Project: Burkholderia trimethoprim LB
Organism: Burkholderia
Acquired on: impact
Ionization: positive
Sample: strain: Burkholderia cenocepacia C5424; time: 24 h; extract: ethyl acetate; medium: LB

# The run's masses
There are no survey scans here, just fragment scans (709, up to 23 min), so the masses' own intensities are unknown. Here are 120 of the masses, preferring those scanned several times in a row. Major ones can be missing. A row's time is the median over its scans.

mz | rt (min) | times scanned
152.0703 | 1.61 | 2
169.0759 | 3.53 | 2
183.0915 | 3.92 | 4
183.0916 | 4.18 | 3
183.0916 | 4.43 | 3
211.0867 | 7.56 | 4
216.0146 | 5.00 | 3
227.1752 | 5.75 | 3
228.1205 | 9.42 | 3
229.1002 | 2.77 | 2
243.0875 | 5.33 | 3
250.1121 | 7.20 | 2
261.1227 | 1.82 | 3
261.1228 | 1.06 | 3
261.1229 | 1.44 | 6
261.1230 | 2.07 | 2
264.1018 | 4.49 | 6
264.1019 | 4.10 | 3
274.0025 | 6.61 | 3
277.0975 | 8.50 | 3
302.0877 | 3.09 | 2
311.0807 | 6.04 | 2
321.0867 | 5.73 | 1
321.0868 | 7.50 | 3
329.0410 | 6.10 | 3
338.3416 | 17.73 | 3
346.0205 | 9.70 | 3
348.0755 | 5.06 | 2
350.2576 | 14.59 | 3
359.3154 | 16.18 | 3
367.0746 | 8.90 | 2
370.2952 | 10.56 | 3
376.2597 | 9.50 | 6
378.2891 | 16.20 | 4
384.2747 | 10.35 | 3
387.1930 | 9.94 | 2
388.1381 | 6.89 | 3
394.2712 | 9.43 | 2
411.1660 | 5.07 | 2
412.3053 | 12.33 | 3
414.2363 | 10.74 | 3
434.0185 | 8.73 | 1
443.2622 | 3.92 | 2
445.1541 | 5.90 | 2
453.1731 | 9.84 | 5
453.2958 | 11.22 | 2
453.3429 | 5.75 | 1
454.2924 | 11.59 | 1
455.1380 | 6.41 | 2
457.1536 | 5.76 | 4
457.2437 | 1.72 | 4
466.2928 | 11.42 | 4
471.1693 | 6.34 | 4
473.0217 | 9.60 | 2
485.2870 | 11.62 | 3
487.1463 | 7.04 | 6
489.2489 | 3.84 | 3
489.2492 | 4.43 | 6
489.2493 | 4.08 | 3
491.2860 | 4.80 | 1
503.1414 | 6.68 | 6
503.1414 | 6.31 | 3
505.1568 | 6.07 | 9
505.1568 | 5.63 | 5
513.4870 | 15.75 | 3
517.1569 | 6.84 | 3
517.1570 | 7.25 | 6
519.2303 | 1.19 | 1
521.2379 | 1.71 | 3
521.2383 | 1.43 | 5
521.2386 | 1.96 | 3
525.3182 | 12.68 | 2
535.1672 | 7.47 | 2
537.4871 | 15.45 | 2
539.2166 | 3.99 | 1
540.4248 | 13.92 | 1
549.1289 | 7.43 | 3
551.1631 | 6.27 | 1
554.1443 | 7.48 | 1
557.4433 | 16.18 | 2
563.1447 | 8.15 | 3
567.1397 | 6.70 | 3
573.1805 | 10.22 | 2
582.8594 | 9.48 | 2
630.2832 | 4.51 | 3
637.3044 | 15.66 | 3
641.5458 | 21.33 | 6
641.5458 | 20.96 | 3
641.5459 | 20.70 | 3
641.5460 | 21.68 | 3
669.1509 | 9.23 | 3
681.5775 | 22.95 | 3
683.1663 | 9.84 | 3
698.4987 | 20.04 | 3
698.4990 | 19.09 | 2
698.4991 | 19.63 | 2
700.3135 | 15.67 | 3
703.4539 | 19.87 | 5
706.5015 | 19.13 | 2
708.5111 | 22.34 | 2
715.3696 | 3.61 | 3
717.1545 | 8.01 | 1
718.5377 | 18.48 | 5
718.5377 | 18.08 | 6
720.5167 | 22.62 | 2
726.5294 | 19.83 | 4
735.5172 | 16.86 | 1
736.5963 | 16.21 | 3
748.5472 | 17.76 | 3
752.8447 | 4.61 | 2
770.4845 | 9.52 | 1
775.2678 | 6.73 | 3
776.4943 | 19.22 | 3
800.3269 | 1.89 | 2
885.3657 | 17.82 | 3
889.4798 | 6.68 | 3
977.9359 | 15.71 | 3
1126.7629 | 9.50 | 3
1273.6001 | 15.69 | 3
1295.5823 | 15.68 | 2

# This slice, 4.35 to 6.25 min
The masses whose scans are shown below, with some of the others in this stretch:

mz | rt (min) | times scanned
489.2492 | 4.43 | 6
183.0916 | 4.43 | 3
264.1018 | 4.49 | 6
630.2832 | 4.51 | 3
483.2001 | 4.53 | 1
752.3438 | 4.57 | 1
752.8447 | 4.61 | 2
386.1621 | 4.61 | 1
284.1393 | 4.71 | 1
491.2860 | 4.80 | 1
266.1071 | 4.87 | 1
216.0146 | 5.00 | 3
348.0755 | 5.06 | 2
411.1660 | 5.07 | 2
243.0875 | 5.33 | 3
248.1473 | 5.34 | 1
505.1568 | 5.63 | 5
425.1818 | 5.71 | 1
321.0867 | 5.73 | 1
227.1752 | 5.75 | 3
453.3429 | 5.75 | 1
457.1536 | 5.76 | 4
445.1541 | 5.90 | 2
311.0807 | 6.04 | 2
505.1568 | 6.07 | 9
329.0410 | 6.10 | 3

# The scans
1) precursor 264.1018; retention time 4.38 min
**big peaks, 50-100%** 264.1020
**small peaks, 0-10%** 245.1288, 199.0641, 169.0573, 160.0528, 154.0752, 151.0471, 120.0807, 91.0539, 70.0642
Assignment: Ion formula probably C17H14NO2+. A better scan would help confirm this.

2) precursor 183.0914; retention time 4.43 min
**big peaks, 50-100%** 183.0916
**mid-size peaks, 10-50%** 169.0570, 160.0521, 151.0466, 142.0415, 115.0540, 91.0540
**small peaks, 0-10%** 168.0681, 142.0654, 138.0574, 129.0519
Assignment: C12H10N2, seen as [M+H]+; assigned to Harman, Cc1nccc2c1[nH]c1ccccc12.

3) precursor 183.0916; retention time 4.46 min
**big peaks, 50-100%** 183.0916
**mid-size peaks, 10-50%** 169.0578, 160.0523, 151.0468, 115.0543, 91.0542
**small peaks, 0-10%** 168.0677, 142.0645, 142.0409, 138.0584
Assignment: C12H10N2, seen as [M+H]+; assigned to Harman, Cc1nccc2c1[nH]c1ccccc12.

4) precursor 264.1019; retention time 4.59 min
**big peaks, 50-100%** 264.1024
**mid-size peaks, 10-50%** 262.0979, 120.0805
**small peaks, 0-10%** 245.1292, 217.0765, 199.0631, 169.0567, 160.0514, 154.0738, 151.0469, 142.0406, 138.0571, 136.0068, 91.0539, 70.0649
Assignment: By mass alone: 91.0539 C7H7+, 70.0649 C4H8N+.

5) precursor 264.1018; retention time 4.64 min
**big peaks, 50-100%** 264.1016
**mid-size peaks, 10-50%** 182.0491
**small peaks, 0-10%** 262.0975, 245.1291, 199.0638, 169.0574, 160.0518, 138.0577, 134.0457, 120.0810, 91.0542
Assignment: By mass alone: 91.0542 C7H7+.

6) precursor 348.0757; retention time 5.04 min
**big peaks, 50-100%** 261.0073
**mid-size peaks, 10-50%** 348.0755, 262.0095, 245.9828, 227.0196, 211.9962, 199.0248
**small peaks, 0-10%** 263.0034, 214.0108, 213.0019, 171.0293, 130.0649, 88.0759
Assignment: Ion formula probably C14H22NO3S3+. Estimated probability 0.87.
Annotated peaks:
  348.0755 C14H22NO3S3+ precursor
  261.0073 C10H13O2S3+ loss of C4H9NO
  245.9828 C9H10O2S3+•
  227.0196 C10H11O2S2+
  211.9962 C9H8O2S2+•
  199.0248 C9H11OS2+
  171.0293 C8H11S2+
  130.0649 C9H8N+
  88.0759 C4H10NO+

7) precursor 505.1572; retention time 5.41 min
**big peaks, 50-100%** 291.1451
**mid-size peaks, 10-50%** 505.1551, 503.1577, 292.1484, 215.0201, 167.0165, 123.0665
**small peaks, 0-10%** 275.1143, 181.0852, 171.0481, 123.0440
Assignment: Ion formula probably C23H29N4O5S2+. Estimated probability 0.53.
Annotated peaks:
  505.1551 C23H29N4O5S2+ precursor
  181.0852 C10H13O3+
  171.0481 C8H11O2S+
  167.0165 C8H7O2S+
  123.0665 C5H7N4+
  123.0440 C7H7O2+

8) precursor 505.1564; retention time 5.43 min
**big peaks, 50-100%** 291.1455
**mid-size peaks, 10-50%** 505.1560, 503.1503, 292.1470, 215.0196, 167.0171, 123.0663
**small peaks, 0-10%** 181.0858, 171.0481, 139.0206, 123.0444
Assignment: Ion formula probably C23H29N4O5S2+. Estimated probability 0.53.
Annotated peaks:
  181.0858 C10H13O3+
  171.0481 C8H11O2S+
  167.0171 C8H7O2S+
  139.0206 C7H7OS+
  123.0663 C5H7N4+
  123.0444 C7H7O2+

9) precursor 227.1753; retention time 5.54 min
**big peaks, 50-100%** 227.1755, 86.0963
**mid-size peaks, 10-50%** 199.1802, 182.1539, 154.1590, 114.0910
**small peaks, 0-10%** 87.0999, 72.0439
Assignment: Tentatively Cyclo(L-leucyl-leucyl), CC(C)CC1NC(=O)C(CC(C)C)NC1=O or a related isomer (C12H22N2O2, [M+H]+). Estimated probability 0.52. Likely class: Carboxylic acids and derivatives.
Annotated peaks:
  227.1755 C12H23N2O2+ precursor
  199.1802 C11H23N2O+ loss of CO
  182.1539 C11H20NO+ loss of CH3NO
  154.1590 C10H20N+ loss of C2H3NO2
  114.0910 C6H12NO+
  86.0963 C5H12N+
  72.0439 C3H6NO+

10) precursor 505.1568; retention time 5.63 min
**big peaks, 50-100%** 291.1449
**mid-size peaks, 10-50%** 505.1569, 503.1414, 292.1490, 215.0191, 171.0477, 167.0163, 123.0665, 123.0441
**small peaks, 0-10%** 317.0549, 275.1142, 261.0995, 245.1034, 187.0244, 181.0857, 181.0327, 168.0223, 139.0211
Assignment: By mass alone: 123.0665 C5H7N4+, 123.0441 C7H7O2+. Ranked ion formulas (unconfirmed): C23H29N4O5S2+ 0.08.

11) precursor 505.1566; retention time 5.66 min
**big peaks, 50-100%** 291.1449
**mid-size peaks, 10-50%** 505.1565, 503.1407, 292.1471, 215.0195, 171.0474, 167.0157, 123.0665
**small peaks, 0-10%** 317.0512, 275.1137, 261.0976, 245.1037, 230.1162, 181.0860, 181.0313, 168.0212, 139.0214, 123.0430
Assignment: Ion formula probably C23H29N4O5S2+.

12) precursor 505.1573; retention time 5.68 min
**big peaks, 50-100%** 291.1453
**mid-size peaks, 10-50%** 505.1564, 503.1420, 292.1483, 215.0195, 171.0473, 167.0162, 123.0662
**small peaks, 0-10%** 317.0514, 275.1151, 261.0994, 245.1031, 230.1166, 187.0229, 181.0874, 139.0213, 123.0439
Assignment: Ion formula probably C23H29N4O5S2+. Estimated probability 0.53.
Annotated peaks:
  505.1564 C23H29N4O5S2+ precursor
  171.0473 C8H11O2S+
  167.0162 C8H7O2S+
  139.0213 C7H7OS+
  123.0662 C5H7N4+
  123.0439 C7H7O2+

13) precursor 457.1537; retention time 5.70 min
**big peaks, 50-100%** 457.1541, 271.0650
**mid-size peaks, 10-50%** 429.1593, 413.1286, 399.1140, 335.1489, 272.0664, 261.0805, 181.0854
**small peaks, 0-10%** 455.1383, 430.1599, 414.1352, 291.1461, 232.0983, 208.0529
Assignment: Likely formula C22H24N4O5S ([M+H]+, ion C22H25N4O5S+). Estimated probability 0.85.
Annotated peaks:
  457.1541 C22H25N4O5S+ precursor
  429.1593 C21H25N4O4S+ loss of CO
  413.1286 C20H21N4O4S+ loss of C2H4O
  399.1140 C21H21NO5S+•
  335.1489 C19H19N4O2+
  271.0650 C13H11N4OS+
  261.0805 C12H13N4OS+
  208.0529 C9H10N3OS+
  181.0854 C10H13O3+

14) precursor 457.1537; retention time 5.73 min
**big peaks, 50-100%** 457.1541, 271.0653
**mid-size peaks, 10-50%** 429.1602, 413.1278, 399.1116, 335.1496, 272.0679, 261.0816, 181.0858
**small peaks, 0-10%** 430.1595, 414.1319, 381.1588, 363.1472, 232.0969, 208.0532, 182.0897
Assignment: Likely formula C22H24N4O5S ([M+H]+, ion C22H25N4O5S+). Estimated probability 0.86.
Annotated peaks:
  457.1541 C22H25N4O5S+ precursor
  429.1602 C21H25N4O4S+ loss of CO
  413.1278 C20H21N4O4S+ loss of C2H4O
  399.1116 C19H19N4O4S+ loss of C3H6O
  335.1496 C19H19N4O2+
  271.0653 C13H11N4OS+
  261.0816 C14H15NO2S+•
  232.0969 C13H14NO3+
  208.0532 C9H10N3OS+
  181.0858 C10H13O3+

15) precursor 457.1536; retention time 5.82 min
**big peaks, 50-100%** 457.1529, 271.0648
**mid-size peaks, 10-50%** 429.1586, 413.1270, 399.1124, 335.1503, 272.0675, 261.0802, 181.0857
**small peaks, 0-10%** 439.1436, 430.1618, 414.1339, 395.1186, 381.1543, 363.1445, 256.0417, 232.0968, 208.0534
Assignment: Likely formula C22H24N4O5S ([M+H]+, ion C22H25N4O5S+). Estimated probability 0.85.
Annotated peaks:
  457.1529 C22H25N4O5S+ precursor
  429.1586 C21H25N4O4S+ loss of CO
  413.1270 C20H21N4O4S+ loss of C2H4O
  399.1124 C19H19N4O4S+ loss of C3H6O
  363.1445 C20H19N4O3+ loss of C2H6O2S
  335.1503 C19H19N4O2+
  271.0648 C13H11N4OS+
  261.0802 C12H13N4OS+
  232.0968 C13H14NO3+
  208.0534 C9H10N3OS+
  181.0857 C10H13O3+

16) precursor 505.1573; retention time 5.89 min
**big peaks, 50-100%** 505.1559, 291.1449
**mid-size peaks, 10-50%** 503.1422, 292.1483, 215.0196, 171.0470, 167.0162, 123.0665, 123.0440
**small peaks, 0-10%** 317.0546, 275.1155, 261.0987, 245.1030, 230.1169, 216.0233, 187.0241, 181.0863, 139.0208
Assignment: Ion formula probably C23H29N4O5S2+. Estimated probability 0.53.
Annotated peaks:
  505.1559 C23H29N4O5S2+ precursor
  230.1169 C14H16NO2+
  181.0863 C10H13O3+
  171.0470 C8H11O2S+
  167.0162 C8H7O2S+
  139.0208 C7H7OS+
  123.0665 C5H7N4+
  123.0440 C7H7O2+

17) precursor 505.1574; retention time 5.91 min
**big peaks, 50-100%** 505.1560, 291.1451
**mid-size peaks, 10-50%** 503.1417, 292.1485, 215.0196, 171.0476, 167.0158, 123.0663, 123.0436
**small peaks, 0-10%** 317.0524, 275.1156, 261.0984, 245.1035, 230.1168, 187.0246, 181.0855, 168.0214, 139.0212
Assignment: Ion formula probably C23H29N4O5S2+. Estimated probability 0.53.
Annotated peaks:
  505.1560 C23H29N4O5S2+ precursor
  230.1168 C14H16NO2+
  181.0855 C10H13O3+
  171.0476 C8H11O2S+
  167.0158 C8H7O2S+
  139.0212 C7H7OS+
  123.0663 C5H7N4+
  123.0436 C7H7O2+

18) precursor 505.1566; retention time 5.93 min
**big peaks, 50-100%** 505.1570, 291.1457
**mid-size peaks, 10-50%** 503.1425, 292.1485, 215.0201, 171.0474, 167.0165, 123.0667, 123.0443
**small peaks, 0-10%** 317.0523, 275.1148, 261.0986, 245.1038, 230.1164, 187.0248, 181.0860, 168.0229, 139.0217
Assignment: Ion formula probably C23H29N4O5S2+. Estimated probability 0.53.
Annotated peaks:
  505.1570 C23H29N4O5S2+ precursor
  181.0860 C10H13O3+
  171.0474 C8H11O2S+
  167.0165 C8H7O2S+
  139.0217 C7H7OS+
  123.0667 C5H7N4+
  123.0443 C7H7O2+

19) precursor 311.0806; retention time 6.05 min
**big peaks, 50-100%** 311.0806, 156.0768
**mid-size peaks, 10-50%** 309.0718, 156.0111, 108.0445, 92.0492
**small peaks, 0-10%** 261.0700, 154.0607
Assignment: Likely Sulfadimethoxine, COc1cc(NS(=O)(=O)c2ccc(N)cc2)nc(OC)n1 (C12H14N4O4S, [M+H]+). Estimated probability 0.75. Likely class: Benzene and substituted derivatives.
Structure candidates for C12H14N4O4S [M+H]+, most likely first:
  Sulfadimethoxine, COc1cc(NS(=O)(=O)c2ccc(N)cc2)nc(OC)n1, p=0.75
  sulphamoprine, COc1cc(OC)nc(NS(=O)(=O)c2ccc(N)cc2)n1, p=0.09
  Sulfadoxine, COc1ncnc(NS(=O)(=O)c2ccc(N)cc2)c1OC, p=0.05
  not listed, p=0.11
Annotated peaks:
  311.0806 C12H15N4O4S+ precursor
  156.0768 C6H10N3O2+ (piece *Nc1cc(OC)nc(OC)n1)
  156.0111 C6H6NO2S+ (piece *S(=O)(=O)c1ccc(N)cc1)
  154.0607 C6H8N3O2+ (piece *Nc1cc(OC)nc(OC)n1)
  108.0445 C6H6NO+
  92.0492 C6H6N+ (piece *c1ccc(N)cc1)

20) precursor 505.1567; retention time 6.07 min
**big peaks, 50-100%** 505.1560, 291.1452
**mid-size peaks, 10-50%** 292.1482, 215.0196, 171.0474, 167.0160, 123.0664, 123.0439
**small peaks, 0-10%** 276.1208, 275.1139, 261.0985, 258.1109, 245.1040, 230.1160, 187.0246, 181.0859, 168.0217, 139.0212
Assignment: Ion formula probably C23H29N4O5S2+. Estimated probability 0.53.
Annotated peaks:
  505.1560 C23H29N4O5S2+ precursor
  245.1040 C12H13N4O2+
  181.0859 C10H13O3+
  171.0474 C8H11O2S+
  167.0160 C8H7O2S+
  139.0212 C7H7OS+
  123.0664 C5H7N4+
  123.0439 C7H7O2+

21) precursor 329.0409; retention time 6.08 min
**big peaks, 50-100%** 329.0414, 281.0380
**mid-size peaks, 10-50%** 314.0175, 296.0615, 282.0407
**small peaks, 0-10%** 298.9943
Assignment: Ion formula probably C16H13N2O2S2+. Estimated probability 0.53.
Annotated peaks:
  329.0414 C16H13N2O2S2+ precursor
  314.0175 C15H10N2O2S2+•
  296.0615 C16H12N2O2S+•
  281.0380 C15H9N2O2S+ loss of CH4S

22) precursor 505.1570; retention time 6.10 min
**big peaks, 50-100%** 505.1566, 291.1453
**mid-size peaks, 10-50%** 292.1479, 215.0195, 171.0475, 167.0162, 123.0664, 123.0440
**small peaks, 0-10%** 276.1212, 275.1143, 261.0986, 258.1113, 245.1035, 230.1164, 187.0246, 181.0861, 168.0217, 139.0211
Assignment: Ion formula probably C23H29N4O5S2+. Estimated probability 0.53.
Annotated peaks:
  505.1566 C23H29N4O5S2+ precursor
  181.0861 C10H13O3+
  171.0475 C8H11O2S+
  167.0162 C8H7O2S+
  139.0211 C7H7OS+
  123.0664 C5H7N4+
  123.0440 C7H7O2+

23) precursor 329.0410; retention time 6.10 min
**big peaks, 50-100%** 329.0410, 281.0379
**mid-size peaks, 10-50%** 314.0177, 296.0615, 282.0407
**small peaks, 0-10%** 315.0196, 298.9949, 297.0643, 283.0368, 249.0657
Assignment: Ion formula probably C16H13N2O2S2+. Estimated probability 0.53.
Annotated peaks:
  329.0410 C16H13N2O2S2+ precursor
  314.0177 C15H10N2O2S2+•
  296.0615 C16H12N2O2S+•
  283.0368 C15H11N2S2+ loss of CH2O2
  281.0379 C15H9N2O2S+ loss of CH4S

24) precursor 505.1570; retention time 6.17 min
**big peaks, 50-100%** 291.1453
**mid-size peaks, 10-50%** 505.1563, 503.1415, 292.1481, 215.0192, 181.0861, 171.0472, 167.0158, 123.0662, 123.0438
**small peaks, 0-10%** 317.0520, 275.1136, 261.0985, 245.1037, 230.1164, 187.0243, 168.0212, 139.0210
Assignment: Ion formula probably C23H29N4O5S2+. Estimated probability 0.53.
Annotated peaks:
  505.1563 C23H29N4O5S2+ precursor
  181.0861 C10H13O3+
  171.0472 C8H11O2S+
  167.0158 C8H7O2S+
  139.0210 C7H7OS+
  123.0662 C5H7N4+
  123.0438 C7H7O2+

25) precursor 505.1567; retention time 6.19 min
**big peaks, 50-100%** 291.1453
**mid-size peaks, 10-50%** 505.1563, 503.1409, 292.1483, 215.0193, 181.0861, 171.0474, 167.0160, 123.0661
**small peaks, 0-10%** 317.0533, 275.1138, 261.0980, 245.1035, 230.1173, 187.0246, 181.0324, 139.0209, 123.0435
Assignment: Ion formula probably C23H29N4O5S2+. Estimated probability 0.53.
Annotated peaks:
  505.1563 C23H29N4O5S2+ precursor
  317.0533 C14H13N4OS2+
  230.1173 C14H16NO2+
  181.0861 C10H13O3+
  171.0474 C8H11O2S+
  167.0160 C8H7O2S+
  139.0209 C7H7OS+
  123.0435 C7H7O2+

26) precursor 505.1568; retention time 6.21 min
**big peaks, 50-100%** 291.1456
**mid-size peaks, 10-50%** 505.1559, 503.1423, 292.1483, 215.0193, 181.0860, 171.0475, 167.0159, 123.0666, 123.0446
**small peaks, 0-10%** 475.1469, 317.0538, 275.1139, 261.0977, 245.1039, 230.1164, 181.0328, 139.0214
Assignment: Ion formula probably C23H29N4O5S2+. Estimated probability 0.53.
Annotated peaks:
  505.1559 C23H29N4O5S2+ precursor
  475.1469 C22H27N4O4S2+ loss of CH2O
  245.1039 C12H13N4O2+
  181.0860 C10H13O3+
  171.0475 C8H11O2S+
  167.0159 C8H7O2S+
  139.0214 C7H7OS+
  123.0666 C5H7N4+
  123.0446 C7H7O2+

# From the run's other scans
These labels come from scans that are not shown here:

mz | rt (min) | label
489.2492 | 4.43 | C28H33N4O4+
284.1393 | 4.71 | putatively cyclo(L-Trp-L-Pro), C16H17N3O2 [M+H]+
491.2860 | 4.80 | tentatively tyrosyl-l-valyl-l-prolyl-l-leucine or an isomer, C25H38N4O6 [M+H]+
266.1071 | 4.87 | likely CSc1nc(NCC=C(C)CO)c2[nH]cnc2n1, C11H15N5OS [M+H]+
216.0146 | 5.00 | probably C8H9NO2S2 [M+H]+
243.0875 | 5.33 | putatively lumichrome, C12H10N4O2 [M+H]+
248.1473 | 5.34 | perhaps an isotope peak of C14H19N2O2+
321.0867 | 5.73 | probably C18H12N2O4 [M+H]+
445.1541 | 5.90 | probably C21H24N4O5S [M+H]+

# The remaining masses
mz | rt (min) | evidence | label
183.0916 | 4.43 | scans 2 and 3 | likely Harman, C12H10N2 [M+H]+
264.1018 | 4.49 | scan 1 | tentatively C17H14NO2+
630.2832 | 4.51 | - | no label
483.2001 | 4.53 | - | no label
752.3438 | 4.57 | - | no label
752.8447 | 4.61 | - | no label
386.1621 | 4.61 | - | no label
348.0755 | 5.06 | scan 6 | tentatively C14H22NO3S3+
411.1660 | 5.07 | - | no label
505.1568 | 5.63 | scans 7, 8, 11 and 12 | tentatively C23H29N4O5S2+
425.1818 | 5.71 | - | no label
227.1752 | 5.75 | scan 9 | tentatively Cyclo(L-leucyl-leucyl) or an isomer, C12H22N2O2 [M+H]+
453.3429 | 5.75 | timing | probably [2M+H]+ of the molecule that gives 227.1752 (tentatively Cyclo(L-leucyl-leucyl) or an isomer)
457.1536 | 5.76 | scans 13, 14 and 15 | probably C22H24N4O5S [M+H]+
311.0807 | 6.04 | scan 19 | likely Sulfadimethoxine, C12H14N4O4S [M+H]+, often an added standard
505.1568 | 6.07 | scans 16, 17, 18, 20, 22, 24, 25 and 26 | tentatively C23H29N4O5S2+
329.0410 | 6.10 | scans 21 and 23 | tentatively C16H13N2O2S2+

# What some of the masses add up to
- At 5.75 min, 2 masses probably come from one molecule, tentatively Cyclo(L-leucyl-leucyl) or an isomer (C12H22N2O2): 227.1752 [M+H]+ and 453.3429 [2M+H]+.